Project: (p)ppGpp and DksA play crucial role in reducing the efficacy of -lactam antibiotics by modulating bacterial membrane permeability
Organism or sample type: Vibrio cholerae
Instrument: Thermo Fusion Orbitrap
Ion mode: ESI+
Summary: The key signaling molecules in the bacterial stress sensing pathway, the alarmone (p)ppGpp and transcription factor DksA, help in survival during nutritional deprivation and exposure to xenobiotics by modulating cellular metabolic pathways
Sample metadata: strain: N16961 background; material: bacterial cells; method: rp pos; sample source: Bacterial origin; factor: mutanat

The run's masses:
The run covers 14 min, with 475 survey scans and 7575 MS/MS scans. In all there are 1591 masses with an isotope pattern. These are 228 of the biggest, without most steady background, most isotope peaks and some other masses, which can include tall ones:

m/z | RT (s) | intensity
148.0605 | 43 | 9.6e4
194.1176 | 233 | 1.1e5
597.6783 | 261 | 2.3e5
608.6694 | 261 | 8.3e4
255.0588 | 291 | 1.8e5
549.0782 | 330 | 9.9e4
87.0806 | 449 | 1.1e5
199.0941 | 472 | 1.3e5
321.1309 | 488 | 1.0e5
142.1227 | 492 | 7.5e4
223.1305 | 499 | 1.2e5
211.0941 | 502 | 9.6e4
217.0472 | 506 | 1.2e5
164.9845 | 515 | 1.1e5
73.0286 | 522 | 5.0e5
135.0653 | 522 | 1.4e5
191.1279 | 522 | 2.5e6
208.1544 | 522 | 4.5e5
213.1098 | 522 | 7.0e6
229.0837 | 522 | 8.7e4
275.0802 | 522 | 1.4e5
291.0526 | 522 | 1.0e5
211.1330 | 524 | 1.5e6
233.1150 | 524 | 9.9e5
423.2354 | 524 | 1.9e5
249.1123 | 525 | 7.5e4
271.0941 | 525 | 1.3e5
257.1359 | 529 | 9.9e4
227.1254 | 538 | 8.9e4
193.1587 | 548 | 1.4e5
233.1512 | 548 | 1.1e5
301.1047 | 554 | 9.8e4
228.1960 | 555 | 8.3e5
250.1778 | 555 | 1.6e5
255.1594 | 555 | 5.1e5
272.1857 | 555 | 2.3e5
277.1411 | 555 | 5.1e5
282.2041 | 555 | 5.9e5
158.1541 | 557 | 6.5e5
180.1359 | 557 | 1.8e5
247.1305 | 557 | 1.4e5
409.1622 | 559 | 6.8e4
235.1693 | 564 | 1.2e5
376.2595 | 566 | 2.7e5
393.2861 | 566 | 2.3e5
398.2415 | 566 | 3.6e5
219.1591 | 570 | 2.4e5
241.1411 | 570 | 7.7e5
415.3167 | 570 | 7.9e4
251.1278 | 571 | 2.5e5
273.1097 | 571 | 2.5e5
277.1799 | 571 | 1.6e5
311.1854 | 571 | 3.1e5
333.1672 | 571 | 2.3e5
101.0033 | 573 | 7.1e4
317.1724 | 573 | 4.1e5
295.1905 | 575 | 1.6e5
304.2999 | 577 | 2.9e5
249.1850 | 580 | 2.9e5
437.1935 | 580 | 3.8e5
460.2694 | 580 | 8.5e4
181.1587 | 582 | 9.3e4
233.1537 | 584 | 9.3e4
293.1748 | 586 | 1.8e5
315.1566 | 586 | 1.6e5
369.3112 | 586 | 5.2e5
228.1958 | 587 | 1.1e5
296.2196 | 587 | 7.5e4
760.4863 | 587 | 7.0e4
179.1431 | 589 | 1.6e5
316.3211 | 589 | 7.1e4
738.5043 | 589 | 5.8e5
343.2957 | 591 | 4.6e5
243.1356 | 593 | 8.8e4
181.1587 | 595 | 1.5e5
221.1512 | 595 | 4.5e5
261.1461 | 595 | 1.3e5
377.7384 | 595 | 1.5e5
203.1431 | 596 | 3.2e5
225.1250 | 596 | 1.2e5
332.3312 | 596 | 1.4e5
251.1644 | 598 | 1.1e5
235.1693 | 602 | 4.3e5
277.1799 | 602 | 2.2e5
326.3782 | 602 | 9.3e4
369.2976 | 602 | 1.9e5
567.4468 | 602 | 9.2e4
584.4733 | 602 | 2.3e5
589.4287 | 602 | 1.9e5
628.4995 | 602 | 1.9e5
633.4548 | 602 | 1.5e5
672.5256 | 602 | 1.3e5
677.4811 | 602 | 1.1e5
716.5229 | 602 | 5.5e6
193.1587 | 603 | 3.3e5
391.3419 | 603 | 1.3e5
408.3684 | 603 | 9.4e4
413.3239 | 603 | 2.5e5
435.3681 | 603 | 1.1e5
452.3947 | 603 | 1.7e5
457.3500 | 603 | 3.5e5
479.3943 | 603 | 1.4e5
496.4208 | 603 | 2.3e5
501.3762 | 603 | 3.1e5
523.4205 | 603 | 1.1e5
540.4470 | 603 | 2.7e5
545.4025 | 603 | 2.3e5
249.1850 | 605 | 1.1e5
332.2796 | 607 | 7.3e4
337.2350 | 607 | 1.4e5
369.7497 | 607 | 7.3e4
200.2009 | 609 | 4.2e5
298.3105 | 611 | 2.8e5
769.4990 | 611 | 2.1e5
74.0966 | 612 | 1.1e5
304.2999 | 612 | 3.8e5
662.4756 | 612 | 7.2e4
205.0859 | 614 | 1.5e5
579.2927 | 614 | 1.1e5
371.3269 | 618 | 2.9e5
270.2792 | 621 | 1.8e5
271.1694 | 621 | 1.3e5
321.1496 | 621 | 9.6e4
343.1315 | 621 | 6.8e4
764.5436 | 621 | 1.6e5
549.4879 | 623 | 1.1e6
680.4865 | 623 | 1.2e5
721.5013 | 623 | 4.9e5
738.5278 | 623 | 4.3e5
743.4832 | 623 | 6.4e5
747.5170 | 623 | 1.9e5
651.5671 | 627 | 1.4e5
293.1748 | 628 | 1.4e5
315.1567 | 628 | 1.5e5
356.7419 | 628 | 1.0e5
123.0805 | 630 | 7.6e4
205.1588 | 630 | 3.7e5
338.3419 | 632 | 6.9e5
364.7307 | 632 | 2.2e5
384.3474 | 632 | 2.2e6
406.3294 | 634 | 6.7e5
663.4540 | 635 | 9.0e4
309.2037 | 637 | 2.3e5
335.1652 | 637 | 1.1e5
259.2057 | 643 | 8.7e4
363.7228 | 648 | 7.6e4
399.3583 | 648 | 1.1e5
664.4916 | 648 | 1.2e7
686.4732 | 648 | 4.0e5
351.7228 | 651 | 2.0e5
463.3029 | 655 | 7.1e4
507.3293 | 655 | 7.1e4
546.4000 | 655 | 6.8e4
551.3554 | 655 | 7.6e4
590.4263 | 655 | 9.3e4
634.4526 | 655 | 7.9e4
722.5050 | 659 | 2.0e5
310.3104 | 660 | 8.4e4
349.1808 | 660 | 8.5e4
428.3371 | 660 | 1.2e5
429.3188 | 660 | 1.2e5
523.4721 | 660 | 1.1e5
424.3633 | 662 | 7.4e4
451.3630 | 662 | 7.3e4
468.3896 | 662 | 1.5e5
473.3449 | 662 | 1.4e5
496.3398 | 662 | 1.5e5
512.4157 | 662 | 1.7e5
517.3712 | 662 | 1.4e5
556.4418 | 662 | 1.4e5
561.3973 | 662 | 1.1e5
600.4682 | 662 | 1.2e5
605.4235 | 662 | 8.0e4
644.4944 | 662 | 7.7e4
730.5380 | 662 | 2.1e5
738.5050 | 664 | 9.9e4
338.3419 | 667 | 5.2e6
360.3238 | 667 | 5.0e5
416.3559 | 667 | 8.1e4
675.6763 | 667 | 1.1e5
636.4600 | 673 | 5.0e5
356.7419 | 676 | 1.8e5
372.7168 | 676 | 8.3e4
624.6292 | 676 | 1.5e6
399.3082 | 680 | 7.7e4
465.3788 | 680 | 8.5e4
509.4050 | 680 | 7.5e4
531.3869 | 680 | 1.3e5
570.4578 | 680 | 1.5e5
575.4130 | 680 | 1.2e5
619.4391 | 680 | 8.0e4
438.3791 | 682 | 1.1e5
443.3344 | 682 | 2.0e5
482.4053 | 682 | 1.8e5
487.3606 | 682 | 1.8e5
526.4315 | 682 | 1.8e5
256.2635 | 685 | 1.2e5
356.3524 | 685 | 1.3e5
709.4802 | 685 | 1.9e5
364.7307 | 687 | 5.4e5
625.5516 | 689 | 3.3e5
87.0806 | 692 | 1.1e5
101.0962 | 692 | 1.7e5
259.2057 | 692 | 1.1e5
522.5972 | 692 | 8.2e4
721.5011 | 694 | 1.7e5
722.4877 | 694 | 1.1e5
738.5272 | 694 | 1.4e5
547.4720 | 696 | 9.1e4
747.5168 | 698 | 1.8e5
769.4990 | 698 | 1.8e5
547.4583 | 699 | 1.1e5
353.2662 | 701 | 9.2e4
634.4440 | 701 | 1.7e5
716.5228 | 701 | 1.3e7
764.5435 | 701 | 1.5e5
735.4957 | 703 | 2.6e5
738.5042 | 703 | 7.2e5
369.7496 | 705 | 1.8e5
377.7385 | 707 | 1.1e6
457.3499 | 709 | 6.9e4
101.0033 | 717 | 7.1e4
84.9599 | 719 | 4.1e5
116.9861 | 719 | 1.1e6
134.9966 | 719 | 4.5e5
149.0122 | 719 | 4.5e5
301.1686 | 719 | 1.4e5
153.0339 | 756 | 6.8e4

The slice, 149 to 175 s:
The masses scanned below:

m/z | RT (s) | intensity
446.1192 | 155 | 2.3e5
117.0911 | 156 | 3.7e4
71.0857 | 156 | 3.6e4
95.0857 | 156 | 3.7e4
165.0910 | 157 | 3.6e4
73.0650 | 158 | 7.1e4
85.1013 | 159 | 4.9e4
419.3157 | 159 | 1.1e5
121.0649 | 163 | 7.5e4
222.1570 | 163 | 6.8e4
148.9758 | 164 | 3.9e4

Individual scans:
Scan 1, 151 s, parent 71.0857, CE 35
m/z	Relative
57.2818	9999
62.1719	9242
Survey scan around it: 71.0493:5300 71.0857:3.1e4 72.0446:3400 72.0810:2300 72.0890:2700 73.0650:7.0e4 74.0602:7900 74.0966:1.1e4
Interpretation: Composition C5H11+; not identified further. Possibly formed in the source. Some main peaks are unassigned, so the spectrum may be mixed.

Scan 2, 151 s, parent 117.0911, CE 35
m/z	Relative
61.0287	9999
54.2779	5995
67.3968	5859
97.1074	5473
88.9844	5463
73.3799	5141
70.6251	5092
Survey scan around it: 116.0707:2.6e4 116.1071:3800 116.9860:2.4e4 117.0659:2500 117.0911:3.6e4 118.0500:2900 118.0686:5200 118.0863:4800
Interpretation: Ion C6H13O2+, likely [M+H]+ of C6H12O2; structure open. Some main peaks are unassigned, so the spectrum may be mixed.

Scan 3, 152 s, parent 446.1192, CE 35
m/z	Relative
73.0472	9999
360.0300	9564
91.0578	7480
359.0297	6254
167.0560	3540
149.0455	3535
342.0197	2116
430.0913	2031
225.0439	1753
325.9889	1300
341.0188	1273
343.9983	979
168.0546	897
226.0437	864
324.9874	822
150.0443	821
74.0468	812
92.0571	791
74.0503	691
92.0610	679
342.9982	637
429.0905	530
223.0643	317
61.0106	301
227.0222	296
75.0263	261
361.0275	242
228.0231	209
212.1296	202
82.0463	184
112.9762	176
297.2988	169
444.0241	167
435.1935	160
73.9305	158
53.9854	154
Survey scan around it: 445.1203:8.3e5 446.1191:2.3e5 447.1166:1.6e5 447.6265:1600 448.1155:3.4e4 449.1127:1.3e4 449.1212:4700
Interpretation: Reads as siloxane background ion. (p = 0.95)

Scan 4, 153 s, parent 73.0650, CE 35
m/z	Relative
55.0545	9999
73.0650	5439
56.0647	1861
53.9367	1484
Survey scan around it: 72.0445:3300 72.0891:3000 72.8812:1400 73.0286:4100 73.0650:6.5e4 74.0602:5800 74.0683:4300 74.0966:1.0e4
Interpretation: Ion C4H9O+, likely [M+H]+ of C4H8O; structure open. (p = 0.71).
Possible structures for C4H8O [M+H]+ (probability): 37% 2-methylpropanal, CC(C)C=O; 17% Butanone, CCC(C)=O; 10% Butanal, CCCC=O; 3% Cyclopropylmethanol, OCC1CC1; 33% none of these
Peak formulas, by exact mass: 55.0545: C4H7+ loss of H2O; 73.0650: C4H9O+ precursor

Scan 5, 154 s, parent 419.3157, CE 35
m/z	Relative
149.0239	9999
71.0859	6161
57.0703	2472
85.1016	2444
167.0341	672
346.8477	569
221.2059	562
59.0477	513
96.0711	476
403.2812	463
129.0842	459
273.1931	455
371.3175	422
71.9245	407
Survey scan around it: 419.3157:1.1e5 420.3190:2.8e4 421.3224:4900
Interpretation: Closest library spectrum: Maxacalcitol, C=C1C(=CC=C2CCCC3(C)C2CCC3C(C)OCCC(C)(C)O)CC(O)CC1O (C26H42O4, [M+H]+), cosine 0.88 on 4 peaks; too weak to name it. Tentative formulas, best first: C26H43O4+, score 0.89. Top candidate: [M+H]+ of C26H42O4. If C26H43O4+: fragment formulas: 167.0341 C8H7O4+, 149.0239 C8H5O3+, 85.1016 C6H13+, 71.0859 C5H11+, 57.0703 C4H9+.

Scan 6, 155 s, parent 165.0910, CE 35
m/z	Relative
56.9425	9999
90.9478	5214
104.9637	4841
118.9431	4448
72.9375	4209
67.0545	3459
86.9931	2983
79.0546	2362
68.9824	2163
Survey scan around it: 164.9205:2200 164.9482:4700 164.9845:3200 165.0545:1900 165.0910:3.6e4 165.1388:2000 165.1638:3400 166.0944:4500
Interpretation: Tentative composition C10H13O2+. Some main peaks are unassigned, so the spectrum may be mixed.

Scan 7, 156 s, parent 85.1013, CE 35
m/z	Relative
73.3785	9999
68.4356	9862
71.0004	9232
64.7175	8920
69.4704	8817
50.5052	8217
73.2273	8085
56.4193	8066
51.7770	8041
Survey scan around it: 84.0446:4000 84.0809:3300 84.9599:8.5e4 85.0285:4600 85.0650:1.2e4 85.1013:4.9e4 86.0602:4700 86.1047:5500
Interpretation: Tentative composition C6H13+. A better scan would help confirm this. Some main peaks are unassigned, so the spectrum may be mixed. The spectrum may be mixed.

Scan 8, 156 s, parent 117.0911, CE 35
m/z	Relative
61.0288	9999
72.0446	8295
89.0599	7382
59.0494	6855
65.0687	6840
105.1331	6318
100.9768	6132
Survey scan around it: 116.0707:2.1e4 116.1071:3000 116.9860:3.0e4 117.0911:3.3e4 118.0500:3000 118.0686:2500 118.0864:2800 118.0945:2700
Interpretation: Composition C6H13O2+; not identified further. Some main peaks are unassigned, so the spectrum may be mixed. The spectrum may be mixed.

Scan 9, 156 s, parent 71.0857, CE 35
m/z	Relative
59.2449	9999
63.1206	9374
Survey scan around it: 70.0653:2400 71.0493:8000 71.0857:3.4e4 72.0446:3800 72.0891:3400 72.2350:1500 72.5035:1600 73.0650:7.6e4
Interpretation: Tentative composition C5H11+. Possibly formed in the source. Some main peaks are unassigned, so the spectrum may be mixed.

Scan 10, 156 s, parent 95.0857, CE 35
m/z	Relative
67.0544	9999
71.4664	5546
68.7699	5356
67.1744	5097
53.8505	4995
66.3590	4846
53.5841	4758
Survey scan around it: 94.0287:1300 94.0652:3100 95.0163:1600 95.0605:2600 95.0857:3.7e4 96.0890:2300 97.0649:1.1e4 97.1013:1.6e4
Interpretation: Composition C7H11+; not identified further. A better scan would help confirm this. Some main peaks are unassigned, so the spectrum may be mixed.

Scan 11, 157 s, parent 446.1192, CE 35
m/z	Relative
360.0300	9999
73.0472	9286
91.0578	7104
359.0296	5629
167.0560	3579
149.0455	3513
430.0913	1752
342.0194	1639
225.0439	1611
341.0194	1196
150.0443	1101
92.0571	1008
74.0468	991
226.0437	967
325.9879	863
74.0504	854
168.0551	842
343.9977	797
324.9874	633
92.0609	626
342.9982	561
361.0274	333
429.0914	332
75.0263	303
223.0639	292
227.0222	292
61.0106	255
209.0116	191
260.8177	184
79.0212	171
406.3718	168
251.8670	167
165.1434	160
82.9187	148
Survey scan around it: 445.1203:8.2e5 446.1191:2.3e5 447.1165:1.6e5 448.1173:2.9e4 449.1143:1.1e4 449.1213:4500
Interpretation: Reads as siloxane background ion. (p = 0.95)

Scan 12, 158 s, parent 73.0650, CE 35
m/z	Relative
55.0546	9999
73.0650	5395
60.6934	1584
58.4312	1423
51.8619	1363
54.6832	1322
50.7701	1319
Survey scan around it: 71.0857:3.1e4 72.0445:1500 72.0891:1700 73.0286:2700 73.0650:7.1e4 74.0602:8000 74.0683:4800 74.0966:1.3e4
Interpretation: Ion C4H9O+, likely [M+H]+ of C4H8O; structure open. (p = 0.88). Class: Organooxygen compounds. A better scan would help confirm this.
Possible structures for C4H8O [M+H]+ (probability): 42% Butanone, CCC(C)=O; 10% 2-methylpropanal, CC(C)C=O; 48% none of these
Peak formulas, by exact mass: 55.0546: C4H7+ loss of H2O; 73.0650: C4H9O+ precursor

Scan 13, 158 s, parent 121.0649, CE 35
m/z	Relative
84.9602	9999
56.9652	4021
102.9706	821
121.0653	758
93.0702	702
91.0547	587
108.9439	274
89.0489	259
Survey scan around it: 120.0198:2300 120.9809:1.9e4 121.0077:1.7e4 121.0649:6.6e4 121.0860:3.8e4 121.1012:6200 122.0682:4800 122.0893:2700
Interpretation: Tentative composition C8H9O+. This spectrum alone may not be enough to confirm it. Some main peaks are unassigned, so the spectrum may be mixed. The spectrum may be mixed.

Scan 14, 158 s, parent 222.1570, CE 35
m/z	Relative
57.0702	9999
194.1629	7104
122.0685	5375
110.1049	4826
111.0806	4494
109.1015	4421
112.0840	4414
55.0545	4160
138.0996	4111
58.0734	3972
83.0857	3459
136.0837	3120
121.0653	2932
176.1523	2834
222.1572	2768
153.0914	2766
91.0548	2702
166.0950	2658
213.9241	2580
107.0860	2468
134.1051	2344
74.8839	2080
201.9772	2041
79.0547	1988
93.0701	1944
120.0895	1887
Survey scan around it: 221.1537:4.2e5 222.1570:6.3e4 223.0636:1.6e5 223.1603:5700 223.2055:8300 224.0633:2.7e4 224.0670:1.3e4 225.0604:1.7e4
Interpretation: Composition C14H21O2+; not identified further. What was isolated is the M+1 isotope of that ion.

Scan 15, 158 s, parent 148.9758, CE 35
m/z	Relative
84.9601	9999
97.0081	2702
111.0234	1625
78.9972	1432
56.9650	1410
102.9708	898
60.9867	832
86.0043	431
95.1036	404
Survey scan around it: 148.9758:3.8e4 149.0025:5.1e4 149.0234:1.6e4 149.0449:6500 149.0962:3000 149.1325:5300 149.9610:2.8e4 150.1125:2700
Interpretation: Reads as inorganic or metal-containing ion. A better scan would help confirm this. (p = 0.78) The spectrum may be mixed.

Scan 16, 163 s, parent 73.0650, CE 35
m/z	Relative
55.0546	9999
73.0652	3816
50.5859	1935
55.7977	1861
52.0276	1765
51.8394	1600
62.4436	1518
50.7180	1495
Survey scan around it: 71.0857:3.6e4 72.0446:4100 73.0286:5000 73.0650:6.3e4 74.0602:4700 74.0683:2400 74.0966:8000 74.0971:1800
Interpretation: Composition C4H9O+; not identified further. A better scan would help confirm this.

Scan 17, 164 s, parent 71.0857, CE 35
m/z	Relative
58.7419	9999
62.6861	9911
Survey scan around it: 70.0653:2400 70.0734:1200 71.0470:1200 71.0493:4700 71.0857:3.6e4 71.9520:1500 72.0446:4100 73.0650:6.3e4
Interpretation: Tentative composition C5H11+. Possibly formed in the source. Some main peaks are unassigned, so the spectrum may be mixed.

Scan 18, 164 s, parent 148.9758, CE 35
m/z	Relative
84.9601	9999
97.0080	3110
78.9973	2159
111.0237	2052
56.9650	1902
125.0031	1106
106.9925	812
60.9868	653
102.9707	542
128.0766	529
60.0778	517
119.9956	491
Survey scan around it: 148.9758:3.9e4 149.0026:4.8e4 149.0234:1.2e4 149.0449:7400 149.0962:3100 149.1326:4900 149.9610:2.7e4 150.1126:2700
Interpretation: Reads as inorganic or metal-containing ion. A better scan would help confirm this. (p = 0.78) The spectrum may be mixed.

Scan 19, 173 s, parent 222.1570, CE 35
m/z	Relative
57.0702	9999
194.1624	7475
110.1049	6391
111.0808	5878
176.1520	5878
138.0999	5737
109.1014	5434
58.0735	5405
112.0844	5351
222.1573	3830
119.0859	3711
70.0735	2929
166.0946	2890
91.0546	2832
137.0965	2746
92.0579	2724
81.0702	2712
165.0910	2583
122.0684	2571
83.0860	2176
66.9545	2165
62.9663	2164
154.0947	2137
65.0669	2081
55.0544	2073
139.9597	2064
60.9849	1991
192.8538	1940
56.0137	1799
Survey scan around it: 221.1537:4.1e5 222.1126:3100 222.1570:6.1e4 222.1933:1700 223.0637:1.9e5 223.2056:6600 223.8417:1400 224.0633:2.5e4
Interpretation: Composition C14H21O2+; not identified further. What was isolated is the M+1 isotope of that ion.

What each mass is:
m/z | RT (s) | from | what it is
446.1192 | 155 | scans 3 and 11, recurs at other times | probably a siloxane background ion (perhaps background, or a peak's tail)
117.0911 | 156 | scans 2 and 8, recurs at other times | probably C6H12O2 [M+H]+ (the spectrum may be mixed) (perhaps background, or a peak's tail)
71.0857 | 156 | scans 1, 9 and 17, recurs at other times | probably C5H11+ (the spectrum may be mixed) (perhaps background, or a peak's tail)
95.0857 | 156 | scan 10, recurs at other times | probably C7H11+ (the spectrum may be mixed) (perhaps background, or a peak's tail)
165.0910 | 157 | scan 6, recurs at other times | tentatively C10H13O2+ (the spectrum may be mixed) (perhaps background, or a peak's tail)
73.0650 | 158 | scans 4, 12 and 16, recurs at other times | probably C4H8O [M+H]+ (perhaps background, or a peak's tail)
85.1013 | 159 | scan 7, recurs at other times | tentatively C6H13+ (the spectrum may be mixed) (perhaps background, or a peak's tail)
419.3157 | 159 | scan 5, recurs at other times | unknown (perhaps background, or a peak's tail)
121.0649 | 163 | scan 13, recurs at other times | tentatively C8H9O+ (the spectrum may be mixed) (perhaps background, or a peak's tail)
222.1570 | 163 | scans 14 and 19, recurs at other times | perhaps an isotope peak of C14H21O2+ (perhaps background, or a peak's tail)
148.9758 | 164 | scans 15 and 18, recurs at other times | probably an inorganic or metal-containing ion (perhaps background, or a peak's tail)